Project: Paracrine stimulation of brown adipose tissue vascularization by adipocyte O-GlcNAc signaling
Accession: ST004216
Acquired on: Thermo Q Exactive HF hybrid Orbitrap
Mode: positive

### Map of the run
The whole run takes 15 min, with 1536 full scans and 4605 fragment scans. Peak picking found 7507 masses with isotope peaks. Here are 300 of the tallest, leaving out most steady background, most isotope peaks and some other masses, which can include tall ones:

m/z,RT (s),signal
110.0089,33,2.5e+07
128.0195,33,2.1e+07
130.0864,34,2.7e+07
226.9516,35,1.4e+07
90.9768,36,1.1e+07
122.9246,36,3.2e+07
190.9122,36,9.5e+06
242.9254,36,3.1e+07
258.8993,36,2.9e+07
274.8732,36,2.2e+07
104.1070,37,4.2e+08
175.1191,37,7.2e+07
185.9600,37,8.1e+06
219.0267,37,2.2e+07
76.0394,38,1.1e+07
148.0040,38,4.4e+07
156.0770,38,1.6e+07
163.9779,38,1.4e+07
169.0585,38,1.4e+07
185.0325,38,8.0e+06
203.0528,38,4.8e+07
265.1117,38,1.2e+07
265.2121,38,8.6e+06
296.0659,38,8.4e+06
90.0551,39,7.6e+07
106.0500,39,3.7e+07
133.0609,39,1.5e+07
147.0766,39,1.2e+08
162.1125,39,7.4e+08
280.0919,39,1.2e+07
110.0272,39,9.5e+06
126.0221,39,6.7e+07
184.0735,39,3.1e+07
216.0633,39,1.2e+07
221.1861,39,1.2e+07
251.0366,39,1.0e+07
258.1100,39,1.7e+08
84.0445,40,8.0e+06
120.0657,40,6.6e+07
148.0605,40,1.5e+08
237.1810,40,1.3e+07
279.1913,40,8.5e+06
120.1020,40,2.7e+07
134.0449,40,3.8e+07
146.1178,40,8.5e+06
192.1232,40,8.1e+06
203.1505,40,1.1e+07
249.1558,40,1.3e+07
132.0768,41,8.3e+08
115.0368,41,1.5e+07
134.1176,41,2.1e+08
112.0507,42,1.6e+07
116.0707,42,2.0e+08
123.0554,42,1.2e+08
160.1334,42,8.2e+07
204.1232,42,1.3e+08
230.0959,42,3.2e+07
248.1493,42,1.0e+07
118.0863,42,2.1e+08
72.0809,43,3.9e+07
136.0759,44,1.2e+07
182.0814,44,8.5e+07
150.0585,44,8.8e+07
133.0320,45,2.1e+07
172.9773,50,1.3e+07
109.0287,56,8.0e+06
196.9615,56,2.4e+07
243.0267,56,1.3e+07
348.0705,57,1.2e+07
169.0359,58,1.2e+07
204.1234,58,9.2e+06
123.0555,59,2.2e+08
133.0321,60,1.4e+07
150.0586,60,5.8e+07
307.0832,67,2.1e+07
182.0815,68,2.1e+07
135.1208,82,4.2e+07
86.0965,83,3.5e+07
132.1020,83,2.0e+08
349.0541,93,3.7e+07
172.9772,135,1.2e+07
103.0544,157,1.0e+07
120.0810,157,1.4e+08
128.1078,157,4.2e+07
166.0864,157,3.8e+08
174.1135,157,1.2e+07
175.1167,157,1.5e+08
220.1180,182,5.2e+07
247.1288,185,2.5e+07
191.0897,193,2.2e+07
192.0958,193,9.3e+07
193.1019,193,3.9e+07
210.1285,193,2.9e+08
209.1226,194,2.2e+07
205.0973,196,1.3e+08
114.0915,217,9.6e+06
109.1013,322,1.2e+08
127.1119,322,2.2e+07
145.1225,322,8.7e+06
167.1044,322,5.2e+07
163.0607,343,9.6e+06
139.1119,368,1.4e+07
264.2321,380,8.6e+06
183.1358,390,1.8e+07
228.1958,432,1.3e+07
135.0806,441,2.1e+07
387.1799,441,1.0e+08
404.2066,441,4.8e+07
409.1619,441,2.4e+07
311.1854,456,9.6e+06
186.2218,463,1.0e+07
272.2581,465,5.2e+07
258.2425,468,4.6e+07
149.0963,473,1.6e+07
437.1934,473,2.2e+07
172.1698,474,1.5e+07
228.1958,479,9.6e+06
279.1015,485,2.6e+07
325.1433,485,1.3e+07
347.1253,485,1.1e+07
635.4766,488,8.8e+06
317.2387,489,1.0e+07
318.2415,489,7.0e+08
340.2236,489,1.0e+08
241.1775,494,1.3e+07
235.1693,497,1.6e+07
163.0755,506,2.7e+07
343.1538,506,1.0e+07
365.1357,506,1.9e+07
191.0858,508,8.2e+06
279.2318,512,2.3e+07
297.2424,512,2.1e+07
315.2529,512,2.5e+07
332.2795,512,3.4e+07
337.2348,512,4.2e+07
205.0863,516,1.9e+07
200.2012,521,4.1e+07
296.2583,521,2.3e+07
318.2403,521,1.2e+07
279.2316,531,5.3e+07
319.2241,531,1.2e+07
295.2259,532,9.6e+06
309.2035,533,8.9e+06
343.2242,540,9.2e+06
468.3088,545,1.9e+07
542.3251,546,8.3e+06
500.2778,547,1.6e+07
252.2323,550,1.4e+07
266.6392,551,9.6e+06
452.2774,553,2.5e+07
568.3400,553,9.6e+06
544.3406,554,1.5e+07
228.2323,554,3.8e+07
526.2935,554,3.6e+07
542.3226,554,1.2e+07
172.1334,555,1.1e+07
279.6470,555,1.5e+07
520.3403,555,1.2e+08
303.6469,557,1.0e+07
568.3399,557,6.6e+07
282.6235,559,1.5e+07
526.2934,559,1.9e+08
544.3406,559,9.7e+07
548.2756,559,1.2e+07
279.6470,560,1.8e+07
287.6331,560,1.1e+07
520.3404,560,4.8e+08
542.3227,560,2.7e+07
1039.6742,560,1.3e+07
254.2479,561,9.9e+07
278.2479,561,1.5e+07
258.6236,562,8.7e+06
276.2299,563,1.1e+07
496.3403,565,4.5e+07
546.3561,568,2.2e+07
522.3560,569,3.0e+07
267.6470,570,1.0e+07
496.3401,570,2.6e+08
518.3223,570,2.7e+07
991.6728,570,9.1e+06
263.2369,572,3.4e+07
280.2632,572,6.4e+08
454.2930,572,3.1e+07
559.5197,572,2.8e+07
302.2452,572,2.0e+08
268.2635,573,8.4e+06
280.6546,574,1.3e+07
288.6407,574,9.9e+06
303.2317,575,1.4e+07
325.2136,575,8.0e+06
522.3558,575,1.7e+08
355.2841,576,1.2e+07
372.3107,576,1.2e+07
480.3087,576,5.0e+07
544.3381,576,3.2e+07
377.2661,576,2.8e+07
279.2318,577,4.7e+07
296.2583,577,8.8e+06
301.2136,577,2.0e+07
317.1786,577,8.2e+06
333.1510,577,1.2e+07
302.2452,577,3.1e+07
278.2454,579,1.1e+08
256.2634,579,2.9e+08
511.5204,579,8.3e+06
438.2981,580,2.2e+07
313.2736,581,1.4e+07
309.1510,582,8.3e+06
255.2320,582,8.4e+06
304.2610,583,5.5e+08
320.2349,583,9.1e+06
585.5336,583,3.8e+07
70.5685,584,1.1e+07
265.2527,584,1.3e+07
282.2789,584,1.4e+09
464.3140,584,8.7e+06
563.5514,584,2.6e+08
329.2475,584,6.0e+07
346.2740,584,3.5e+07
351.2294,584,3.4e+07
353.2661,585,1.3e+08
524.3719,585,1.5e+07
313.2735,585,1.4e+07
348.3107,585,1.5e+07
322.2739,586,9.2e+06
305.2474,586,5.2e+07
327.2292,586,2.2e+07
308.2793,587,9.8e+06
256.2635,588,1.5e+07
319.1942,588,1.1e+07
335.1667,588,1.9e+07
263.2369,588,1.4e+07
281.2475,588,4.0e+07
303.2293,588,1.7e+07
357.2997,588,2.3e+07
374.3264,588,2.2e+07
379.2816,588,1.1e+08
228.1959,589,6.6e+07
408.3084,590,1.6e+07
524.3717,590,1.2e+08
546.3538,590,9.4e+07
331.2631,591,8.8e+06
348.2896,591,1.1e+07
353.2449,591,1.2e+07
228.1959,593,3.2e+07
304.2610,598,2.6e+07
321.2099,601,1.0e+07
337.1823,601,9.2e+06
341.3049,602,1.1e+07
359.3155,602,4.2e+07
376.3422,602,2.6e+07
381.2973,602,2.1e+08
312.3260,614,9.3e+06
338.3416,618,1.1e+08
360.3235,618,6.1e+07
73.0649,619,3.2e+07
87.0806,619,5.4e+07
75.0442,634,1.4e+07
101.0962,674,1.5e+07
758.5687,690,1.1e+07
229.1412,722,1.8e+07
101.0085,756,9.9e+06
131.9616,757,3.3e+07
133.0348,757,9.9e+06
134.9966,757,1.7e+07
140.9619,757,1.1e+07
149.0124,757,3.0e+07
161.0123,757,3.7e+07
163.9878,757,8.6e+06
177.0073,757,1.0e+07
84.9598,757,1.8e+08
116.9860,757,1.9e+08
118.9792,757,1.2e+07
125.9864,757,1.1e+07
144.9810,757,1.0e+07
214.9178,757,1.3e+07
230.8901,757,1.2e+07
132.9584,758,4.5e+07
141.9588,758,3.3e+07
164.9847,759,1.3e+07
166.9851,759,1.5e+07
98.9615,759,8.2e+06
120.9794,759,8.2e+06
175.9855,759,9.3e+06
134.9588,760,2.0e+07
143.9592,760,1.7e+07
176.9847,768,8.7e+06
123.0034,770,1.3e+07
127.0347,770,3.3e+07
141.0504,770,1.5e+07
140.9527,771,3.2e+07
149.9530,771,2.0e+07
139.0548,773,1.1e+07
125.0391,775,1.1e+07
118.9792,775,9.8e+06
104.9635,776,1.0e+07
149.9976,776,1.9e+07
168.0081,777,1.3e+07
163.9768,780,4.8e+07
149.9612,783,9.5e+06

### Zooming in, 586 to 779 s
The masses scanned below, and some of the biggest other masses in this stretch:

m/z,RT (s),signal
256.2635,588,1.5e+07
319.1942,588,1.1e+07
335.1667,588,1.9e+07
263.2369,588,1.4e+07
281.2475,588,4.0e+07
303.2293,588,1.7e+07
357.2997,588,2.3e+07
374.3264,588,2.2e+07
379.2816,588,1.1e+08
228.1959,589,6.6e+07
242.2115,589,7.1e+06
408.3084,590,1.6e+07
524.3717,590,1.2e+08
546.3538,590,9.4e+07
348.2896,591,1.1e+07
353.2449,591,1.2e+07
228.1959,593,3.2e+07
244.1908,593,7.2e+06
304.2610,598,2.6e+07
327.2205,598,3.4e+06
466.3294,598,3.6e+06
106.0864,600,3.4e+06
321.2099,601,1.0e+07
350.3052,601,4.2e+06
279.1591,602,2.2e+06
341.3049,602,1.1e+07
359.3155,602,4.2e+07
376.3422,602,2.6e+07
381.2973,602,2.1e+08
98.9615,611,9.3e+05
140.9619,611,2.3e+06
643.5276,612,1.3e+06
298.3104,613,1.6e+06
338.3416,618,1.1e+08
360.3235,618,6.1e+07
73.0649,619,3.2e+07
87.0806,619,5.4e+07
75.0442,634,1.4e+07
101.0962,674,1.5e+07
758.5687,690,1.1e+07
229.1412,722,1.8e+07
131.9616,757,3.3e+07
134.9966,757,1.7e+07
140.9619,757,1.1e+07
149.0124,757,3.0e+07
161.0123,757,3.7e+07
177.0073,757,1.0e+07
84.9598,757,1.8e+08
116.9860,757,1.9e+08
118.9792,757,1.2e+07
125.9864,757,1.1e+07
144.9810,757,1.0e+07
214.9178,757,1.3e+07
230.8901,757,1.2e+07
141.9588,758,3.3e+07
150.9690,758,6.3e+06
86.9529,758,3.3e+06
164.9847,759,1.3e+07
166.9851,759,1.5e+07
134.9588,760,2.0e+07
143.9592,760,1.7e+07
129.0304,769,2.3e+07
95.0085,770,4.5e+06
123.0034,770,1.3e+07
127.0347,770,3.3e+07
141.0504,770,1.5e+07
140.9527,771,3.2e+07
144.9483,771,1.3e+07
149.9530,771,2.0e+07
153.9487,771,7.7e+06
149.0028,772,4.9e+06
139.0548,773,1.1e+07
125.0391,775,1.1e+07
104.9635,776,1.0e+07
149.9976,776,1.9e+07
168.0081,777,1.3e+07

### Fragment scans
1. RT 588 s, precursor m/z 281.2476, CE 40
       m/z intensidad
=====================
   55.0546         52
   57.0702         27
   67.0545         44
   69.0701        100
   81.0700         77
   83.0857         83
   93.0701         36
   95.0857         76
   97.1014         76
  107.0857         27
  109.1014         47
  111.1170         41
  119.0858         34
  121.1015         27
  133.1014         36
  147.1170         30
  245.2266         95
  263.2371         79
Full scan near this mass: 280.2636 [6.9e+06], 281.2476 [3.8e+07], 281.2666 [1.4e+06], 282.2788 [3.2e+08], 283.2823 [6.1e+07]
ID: The ion is C18H33O2+. Class: Fatty Acyls.

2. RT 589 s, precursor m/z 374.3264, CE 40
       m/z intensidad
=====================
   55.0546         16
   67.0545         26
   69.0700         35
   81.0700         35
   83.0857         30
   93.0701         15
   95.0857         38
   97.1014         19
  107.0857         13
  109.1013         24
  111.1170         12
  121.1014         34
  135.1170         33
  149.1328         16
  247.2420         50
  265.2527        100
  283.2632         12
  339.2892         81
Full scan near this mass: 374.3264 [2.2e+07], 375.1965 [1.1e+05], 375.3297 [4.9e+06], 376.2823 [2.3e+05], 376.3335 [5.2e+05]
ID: Fragment formulas: 339.2892 C21H39O3+, 265.2527 C18H33O+, 247.2420 C18H31+. Tentative: MG 18:1 (C21H40O4, [M+NH4]+). Double-bond position and branching are not determined.

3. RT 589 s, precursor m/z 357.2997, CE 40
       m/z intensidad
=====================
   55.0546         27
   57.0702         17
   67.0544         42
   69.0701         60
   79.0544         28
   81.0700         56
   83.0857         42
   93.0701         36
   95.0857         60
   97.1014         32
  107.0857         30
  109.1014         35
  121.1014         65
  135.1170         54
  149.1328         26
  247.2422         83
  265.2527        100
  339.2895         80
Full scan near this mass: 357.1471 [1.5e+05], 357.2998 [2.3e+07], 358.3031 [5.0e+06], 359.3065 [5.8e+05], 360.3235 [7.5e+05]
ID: Comes out with scan 2, and together they fit one molecule, C21H40O4, as [M+NH4]+ there and [M+H]+ here. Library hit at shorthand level: MG 18:1 | C21H40O4 | [M+H]+.

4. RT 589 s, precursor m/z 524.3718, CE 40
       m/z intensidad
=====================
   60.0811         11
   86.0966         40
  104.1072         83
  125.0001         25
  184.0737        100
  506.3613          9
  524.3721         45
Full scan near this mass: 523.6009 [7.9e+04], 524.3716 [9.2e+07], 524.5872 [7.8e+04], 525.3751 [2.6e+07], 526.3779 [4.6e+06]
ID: lysophosphatidylcholine; LPC 18:0; C26H54NO7P; [M+H]+.

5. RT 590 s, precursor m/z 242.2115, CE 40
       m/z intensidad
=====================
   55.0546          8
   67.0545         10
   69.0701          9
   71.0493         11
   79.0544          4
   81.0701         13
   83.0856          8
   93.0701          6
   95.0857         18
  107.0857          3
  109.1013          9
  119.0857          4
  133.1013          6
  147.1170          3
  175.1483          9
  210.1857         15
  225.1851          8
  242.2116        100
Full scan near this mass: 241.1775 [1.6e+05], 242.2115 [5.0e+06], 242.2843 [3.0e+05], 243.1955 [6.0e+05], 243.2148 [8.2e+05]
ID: Peaks explained: 210.1857 C13H24NO+, 95.0857 C7H11+. The ion is C14H28NO2+.

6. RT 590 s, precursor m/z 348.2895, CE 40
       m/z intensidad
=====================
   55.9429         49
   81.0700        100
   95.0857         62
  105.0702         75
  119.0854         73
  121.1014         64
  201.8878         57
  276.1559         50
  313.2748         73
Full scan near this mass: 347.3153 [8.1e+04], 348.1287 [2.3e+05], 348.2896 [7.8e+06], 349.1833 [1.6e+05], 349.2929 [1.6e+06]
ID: The ion is C22H38NO2+.

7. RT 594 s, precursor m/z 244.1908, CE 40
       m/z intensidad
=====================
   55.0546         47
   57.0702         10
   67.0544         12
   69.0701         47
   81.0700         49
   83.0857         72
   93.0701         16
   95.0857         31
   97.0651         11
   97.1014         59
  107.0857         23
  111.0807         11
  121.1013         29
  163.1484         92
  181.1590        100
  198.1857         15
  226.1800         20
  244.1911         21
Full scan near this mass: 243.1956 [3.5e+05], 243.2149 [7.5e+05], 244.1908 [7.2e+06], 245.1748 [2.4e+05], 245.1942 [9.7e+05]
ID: C13H26NO3+; most likely C13H25NO3 as [M+H]+. No structure assigned.
Possible structures for C13H25NO3 [M+H]+ (probability): 13-amino-13-oxotridecanoic acid, NC(=O)CCCCCCCCCCCC(=O)O (in silico) (0.13) | not listed (0.87)

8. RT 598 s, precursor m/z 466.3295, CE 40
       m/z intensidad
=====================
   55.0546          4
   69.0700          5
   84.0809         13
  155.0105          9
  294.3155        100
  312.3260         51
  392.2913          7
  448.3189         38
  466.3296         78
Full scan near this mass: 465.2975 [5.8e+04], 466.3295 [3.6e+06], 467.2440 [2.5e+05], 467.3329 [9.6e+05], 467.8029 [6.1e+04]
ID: Fragment formulas: 448.3189 C23H47NO5P+, 392.2913 C20H43NO4P+, 312.3260 C20H42NO+, 294.3155 C20H40N+, 155.0105 C3H8O5P+, 84.0809 C5H10N+. C23H49NO6P+; most likely C23H48NO6P as [M+H]+. No structure assigned.

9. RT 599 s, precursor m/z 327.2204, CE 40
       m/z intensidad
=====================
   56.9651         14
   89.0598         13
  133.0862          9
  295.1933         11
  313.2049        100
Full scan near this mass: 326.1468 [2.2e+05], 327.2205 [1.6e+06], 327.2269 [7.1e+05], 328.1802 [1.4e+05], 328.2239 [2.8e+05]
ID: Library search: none. No formula scored well.

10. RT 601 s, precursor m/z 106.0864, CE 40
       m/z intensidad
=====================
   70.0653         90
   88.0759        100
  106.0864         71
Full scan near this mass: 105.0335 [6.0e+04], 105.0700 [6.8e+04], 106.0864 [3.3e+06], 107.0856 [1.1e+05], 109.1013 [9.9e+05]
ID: Best structure, with high confidence: Diethanolamine, OCCNCCO (C4H11NO2, [M+H]+).
Possible structures for C4H11NO2 [M+H]+ (probability): Diethanolamine, OCCNCCO (0.92) | not listed (0.08)

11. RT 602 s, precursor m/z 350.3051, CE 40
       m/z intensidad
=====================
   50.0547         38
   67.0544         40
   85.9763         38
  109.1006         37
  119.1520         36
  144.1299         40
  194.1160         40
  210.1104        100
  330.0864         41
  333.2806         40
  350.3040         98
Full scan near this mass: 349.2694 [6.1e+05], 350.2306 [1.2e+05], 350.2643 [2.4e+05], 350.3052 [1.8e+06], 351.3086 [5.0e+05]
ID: Tentative composition C22H40NO2+.

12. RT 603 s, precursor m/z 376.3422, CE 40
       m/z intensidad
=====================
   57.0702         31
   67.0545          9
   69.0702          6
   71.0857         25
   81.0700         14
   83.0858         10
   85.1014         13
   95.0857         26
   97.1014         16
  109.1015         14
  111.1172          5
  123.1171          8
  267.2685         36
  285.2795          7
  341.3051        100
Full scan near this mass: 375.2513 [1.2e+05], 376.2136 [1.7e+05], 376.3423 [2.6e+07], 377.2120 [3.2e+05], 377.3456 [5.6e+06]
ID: C21H42O4, [M+NH4]+: MG 18:0 or an isomer (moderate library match). The spectrum gives chain length, not branching or attachment site.

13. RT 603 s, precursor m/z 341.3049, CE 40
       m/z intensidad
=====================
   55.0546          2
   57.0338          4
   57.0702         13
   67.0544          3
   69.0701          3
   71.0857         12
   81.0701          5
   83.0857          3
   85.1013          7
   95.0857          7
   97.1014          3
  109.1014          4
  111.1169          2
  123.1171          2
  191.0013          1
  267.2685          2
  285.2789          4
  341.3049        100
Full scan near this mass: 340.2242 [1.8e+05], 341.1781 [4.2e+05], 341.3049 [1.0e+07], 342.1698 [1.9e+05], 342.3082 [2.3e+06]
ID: Elutes with scan 12, and together they fit one molecule, C21H42O4, as [M+NH4]+ there and [M+H-H2O]+ here. That would make the ion C21H41O3+.

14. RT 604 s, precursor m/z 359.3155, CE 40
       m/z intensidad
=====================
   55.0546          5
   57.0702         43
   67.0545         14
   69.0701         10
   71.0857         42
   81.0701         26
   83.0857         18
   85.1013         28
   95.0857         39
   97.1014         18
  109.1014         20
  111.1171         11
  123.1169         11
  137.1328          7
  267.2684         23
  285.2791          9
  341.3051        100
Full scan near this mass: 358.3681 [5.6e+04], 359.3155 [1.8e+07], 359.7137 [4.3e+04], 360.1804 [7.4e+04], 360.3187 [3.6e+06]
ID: Appears at about the same time as scan 12, and together they fit one molecule, C21H42O4, as [M+NH4]+ there and [M+H]+ here. [M+H]+ of MG 18:0, C21H42O4; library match, given at the level the spectrum supports.

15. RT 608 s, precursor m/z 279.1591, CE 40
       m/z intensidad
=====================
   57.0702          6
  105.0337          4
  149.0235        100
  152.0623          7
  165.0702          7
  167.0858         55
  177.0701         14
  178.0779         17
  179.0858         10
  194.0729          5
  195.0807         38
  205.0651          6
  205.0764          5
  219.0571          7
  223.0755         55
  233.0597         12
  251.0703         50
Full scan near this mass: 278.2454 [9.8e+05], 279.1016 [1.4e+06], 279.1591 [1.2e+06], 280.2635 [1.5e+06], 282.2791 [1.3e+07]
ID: Assigned product ions: 195.0807 C14H11O+, 167.0858 C13H11+, 149.0235 C8H5O3+. The ion is C16H23O4+.
Possible structures for C16H22O4 [M+H]+ (probability): Dibutyl phthalate, CCCCOC(=O)c1ccccc1C(=O)OCCCC (0.28) | Diisobutyl phthalate, CC(C)COC(=O)c1ccccc1C(=O)OCC(C)C (0.10) | 2-Methyl butyl propyl phthalate, CCCOC(=O)c1ccccc1C(=O)OCC(C)CC (0.06) | Octyl hydrogen phthalate, CCCCCCCCOC(=O)c1ccccc1C(=O)O (0.04) | not listed (0.52)

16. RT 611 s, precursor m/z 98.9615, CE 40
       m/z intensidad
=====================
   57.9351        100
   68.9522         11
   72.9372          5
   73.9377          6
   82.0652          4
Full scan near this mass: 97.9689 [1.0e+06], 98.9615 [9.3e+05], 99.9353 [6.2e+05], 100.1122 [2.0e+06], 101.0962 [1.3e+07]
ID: Likely inorganic or metal-containing ion.

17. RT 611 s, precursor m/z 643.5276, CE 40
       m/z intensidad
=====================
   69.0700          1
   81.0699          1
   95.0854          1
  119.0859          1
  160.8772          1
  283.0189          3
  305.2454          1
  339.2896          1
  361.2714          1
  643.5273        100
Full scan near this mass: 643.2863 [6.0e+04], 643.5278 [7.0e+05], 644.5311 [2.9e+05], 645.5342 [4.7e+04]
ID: The ion is C39H72NaO5+.

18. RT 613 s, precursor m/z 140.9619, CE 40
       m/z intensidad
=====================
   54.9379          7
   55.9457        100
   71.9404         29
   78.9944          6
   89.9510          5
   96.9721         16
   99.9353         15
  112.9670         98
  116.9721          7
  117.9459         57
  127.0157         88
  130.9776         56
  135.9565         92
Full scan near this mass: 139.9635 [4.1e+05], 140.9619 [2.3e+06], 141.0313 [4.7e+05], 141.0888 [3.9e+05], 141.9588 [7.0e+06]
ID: Likely inorganic or metal-containing ion.

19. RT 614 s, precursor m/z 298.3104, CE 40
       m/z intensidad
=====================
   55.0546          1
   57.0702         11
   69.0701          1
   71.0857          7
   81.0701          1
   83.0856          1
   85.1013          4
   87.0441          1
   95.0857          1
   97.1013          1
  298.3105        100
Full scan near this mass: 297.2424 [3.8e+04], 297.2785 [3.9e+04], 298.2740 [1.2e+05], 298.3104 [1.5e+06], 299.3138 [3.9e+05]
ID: Assigned product ions: 71.0857 C5H11+, 57.0702 C4H9+. The ion is C19H40NO+.

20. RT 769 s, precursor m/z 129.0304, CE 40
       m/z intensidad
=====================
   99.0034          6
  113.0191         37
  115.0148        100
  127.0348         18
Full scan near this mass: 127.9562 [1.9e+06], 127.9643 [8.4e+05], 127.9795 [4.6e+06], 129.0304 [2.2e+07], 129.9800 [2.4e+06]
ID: Probably not a sample metabolite as such: magnesium adduct ion, MgC6H5N2+. This scan alone may not settle the call.

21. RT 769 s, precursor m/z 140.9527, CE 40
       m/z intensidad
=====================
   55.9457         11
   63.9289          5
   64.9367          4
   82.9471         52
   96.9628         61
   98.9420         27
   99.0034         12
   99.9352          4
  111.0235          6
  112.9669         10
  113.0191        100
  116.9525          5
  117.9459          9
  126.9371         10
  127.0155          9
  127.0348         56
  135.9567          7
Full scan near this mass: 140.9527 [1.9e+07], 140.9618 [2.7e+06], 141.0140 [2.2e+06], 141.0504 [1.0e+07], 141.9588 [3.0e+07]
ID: Likely inorganic or metal-containing ion.

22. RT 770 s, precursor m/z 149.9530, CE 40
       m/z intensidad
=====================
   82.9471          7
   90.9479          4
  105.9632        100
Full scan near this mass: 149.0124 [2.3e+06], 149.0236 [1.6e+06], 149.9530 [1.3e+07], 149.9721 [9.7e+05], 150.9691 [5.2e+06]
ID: Likely inorganic or metal-containing ion.

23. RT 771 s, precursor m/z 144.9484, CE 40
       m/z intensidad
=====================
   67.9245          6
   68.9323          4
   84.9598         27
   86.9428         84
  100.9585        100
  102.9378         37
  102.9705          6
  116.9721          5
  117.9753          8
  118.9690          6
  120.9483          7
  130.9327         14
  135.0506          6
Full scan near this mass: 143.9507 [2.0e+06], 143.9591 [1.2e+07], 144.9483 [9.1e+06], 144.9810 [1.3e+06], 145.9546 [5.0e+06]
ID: Likely inorganic or metal-containing ion.

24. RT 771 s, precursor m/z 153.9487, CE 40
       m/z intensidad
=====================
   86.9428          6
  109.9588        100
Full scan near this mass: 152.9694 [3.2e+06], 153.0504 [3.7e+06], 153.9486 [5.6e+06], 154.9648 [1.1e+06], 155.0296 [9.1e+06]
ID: Likely inorganic or metal-containing ion.

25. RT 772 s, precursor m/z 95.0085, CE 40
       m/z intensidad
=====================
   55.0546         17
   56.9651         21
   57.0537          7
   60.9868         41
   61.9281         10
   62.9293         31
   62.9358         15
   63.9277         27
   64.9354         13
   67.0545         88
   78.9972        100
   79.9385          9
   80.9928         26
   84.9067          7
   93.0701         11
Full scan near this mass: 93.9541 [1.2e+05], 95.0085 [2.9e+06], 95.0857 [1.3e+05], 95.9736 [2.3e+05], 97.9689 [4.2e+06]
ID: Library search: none. No formula scored well.

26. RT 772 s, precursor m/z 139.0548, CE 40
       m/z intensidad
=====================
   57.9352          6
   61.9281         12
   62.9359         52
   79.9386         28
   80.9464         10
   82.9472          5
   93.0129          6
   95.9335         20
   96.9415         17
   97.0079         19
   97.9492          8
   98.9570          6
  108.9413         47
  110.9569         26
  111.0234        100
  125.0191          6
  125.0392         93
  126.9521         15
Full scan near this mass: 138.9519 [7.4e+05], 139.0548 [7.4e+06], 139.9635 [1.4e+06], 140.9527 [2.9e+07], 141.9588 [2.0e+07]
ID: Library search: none. No formula scored well. Neutral losses: C2H4 to 111.0234, C3H6 to 97.0079.

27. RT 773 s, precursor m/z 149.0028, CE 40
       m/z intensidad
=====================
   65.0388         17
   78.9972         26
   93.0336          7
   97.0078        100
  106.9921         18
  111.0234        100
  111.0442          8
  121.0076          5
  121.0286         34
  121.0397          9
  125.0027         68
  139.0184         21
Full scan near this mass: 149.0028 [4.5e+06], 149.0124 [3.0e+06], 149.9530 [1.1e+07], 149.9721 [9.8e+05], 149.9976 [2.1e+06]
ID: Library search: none. No formula scored well. Neutral losses: C2H2O to 106.9921.

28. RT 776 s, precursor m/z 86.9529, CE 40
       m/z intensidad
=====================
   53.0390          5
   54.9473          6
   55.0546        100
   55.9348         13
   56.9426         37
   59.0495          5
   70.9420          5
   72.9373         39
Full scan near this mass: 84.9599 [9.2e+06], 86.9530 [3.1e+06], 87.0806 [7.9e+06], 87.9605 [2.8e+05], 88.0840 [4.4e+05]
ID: Likely inorganic or metal-containing ion. The spectrum may be mixed.

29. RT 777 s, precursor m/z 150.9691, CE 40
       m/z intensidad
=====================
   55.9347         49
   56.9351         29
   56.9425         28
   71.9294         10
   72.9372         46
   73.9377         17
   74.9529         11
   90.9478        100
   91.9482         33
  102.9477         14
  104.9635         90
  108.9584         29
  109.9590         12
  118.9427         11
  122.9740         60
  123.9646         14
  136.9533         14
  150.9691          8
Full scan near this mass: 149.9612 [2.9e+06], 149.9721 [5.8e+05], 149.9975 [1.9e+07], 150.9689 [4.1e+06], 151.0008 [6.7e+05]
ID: Likely inorganic or metal-containing ion.

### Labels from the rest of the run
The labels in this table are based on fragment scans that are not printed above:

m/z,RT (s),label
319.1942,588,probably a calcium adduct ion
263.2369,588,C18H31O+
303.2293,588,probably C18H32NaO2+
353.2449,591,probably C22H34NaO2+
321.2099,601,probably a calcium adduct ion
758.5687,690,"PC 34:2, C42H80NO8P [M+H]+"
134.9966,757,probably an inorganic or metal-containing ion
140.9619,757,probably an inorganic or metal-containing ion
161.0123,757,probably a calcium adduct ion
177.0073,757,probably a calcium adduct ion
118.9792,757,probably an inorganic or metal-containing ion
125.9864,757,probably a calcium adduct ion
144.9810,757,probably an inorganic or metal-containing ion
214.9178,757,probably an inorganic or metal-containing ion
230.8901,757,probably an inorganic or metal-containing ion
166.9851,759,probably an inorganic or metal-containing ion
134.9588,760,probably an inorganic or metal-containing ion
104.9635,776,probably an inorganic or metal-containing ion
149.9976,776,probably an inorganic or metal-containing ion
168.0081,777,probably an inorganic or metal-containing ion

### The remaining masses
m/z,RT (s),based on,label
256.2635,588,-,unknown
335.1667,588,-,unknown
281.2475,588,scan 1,C18H33O2+
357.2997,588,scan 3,"putatively MG 18:1, C21H40O4 [M+H]+"
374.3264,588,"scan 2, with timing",probably [M+NH4]+ of the molecule that gives 357.2997 (putatively MG 18:1)
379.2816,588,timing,probably [M+Na]+ of the molecule that gives 357.2997 (putatively MG 18:1)
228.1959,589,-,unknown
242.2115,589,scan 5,C14H28NO2+
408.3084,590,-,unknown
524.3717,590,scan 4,"LPC 18:0, C26H54NO7P [M+H]+"
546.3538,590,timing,probably [M+Na]+ of the molecule that gives 524.3717 (LPC 18:0)
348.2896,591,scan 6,C22H38NO2+
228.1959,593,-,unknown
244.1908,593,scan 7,probably C13H25NO3 [M+H]+
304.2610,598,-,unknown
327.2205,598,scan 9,unknown
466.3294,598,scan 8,probably C23H48NO6P [M+H]+
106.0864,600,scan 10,"Diethanolamine, C4H11NO2 [M+H]+, usually a lab contaminant"
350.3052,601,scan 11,tentatively C22H40NO2+
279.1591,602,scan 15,C16H23O4+
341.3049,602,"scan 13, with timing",probably [M+H-H2O]+ of the molecule that gives 359.3155 (putatively MG 18:0)
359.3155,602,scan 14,"putatively MG 18:0, C21H42O4 [M+H]+"
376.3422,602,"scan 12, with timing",probably [M+NH4]+ of the molecule that gives 359.3155 (putatively MG 18:0)
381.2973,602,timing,probably [M+Na]+ of the molecule that gives 359.3155 (putatively MG 18:0)
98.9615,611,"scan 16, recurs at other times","probably an inorganic or metal-containing ion (perhaps background, or a peak's tail)"
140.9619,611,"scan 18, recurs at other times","probably an inorganic or metal-containing ion (perhaps background, or a peak's tail)"
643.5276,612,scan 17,C39H72NaO5+
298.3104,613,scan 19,C19H40NO+
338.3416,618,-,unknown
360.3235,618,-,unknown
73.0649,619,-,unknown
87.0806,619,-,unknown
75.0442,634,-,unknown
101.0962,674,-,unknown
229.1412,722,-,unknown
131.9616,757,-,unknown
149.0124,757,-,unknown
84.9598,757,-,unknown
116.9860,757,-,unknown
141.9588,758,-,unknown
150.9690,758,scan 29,probably an inorganic or metal-containing ion
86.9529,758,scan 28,probably an inorganic or metal-containing ion
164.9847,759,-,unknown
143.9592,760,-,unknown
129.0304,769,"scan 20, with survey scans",probably an isotope peak of 127.0347
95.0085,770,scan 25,unknown
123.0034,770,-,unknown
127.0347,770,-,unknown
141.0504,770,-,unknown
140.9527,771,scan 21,probably an inorganic or metal-containing ion
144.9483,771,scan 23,probably an inorganic or metal-containing ion
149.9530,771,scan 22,probably an inorganic or metal-containing ion
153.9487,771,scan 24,probably an inorganic or metal-containing ion
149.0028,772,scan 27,unknown
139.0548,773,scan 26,unknown
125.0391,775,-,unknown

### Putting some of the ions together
- At 588 s, 3 masses probably come from one molecule, putatively MG 18:1 (C21H40O4): 357.2997 [M+H]+, 379.2816 [M+Na]+ and 374.3264 [M+NH4]+.
- At 590 s, 2 masses probably come from one molecule, LPC 18:0 (C26H54NO7P): 524.3717 [M+H]+ and 546.3538 [M+Na]+.
- At 602 s, 4 masses probably come from one molecule, putatively MG 18:0 (C21H42O4): 359.3155 [M+H]+, 381.2973 [M+Na]+, 376.3422 [M+NH4]+ and 341.3049 [M+H-H2O]+.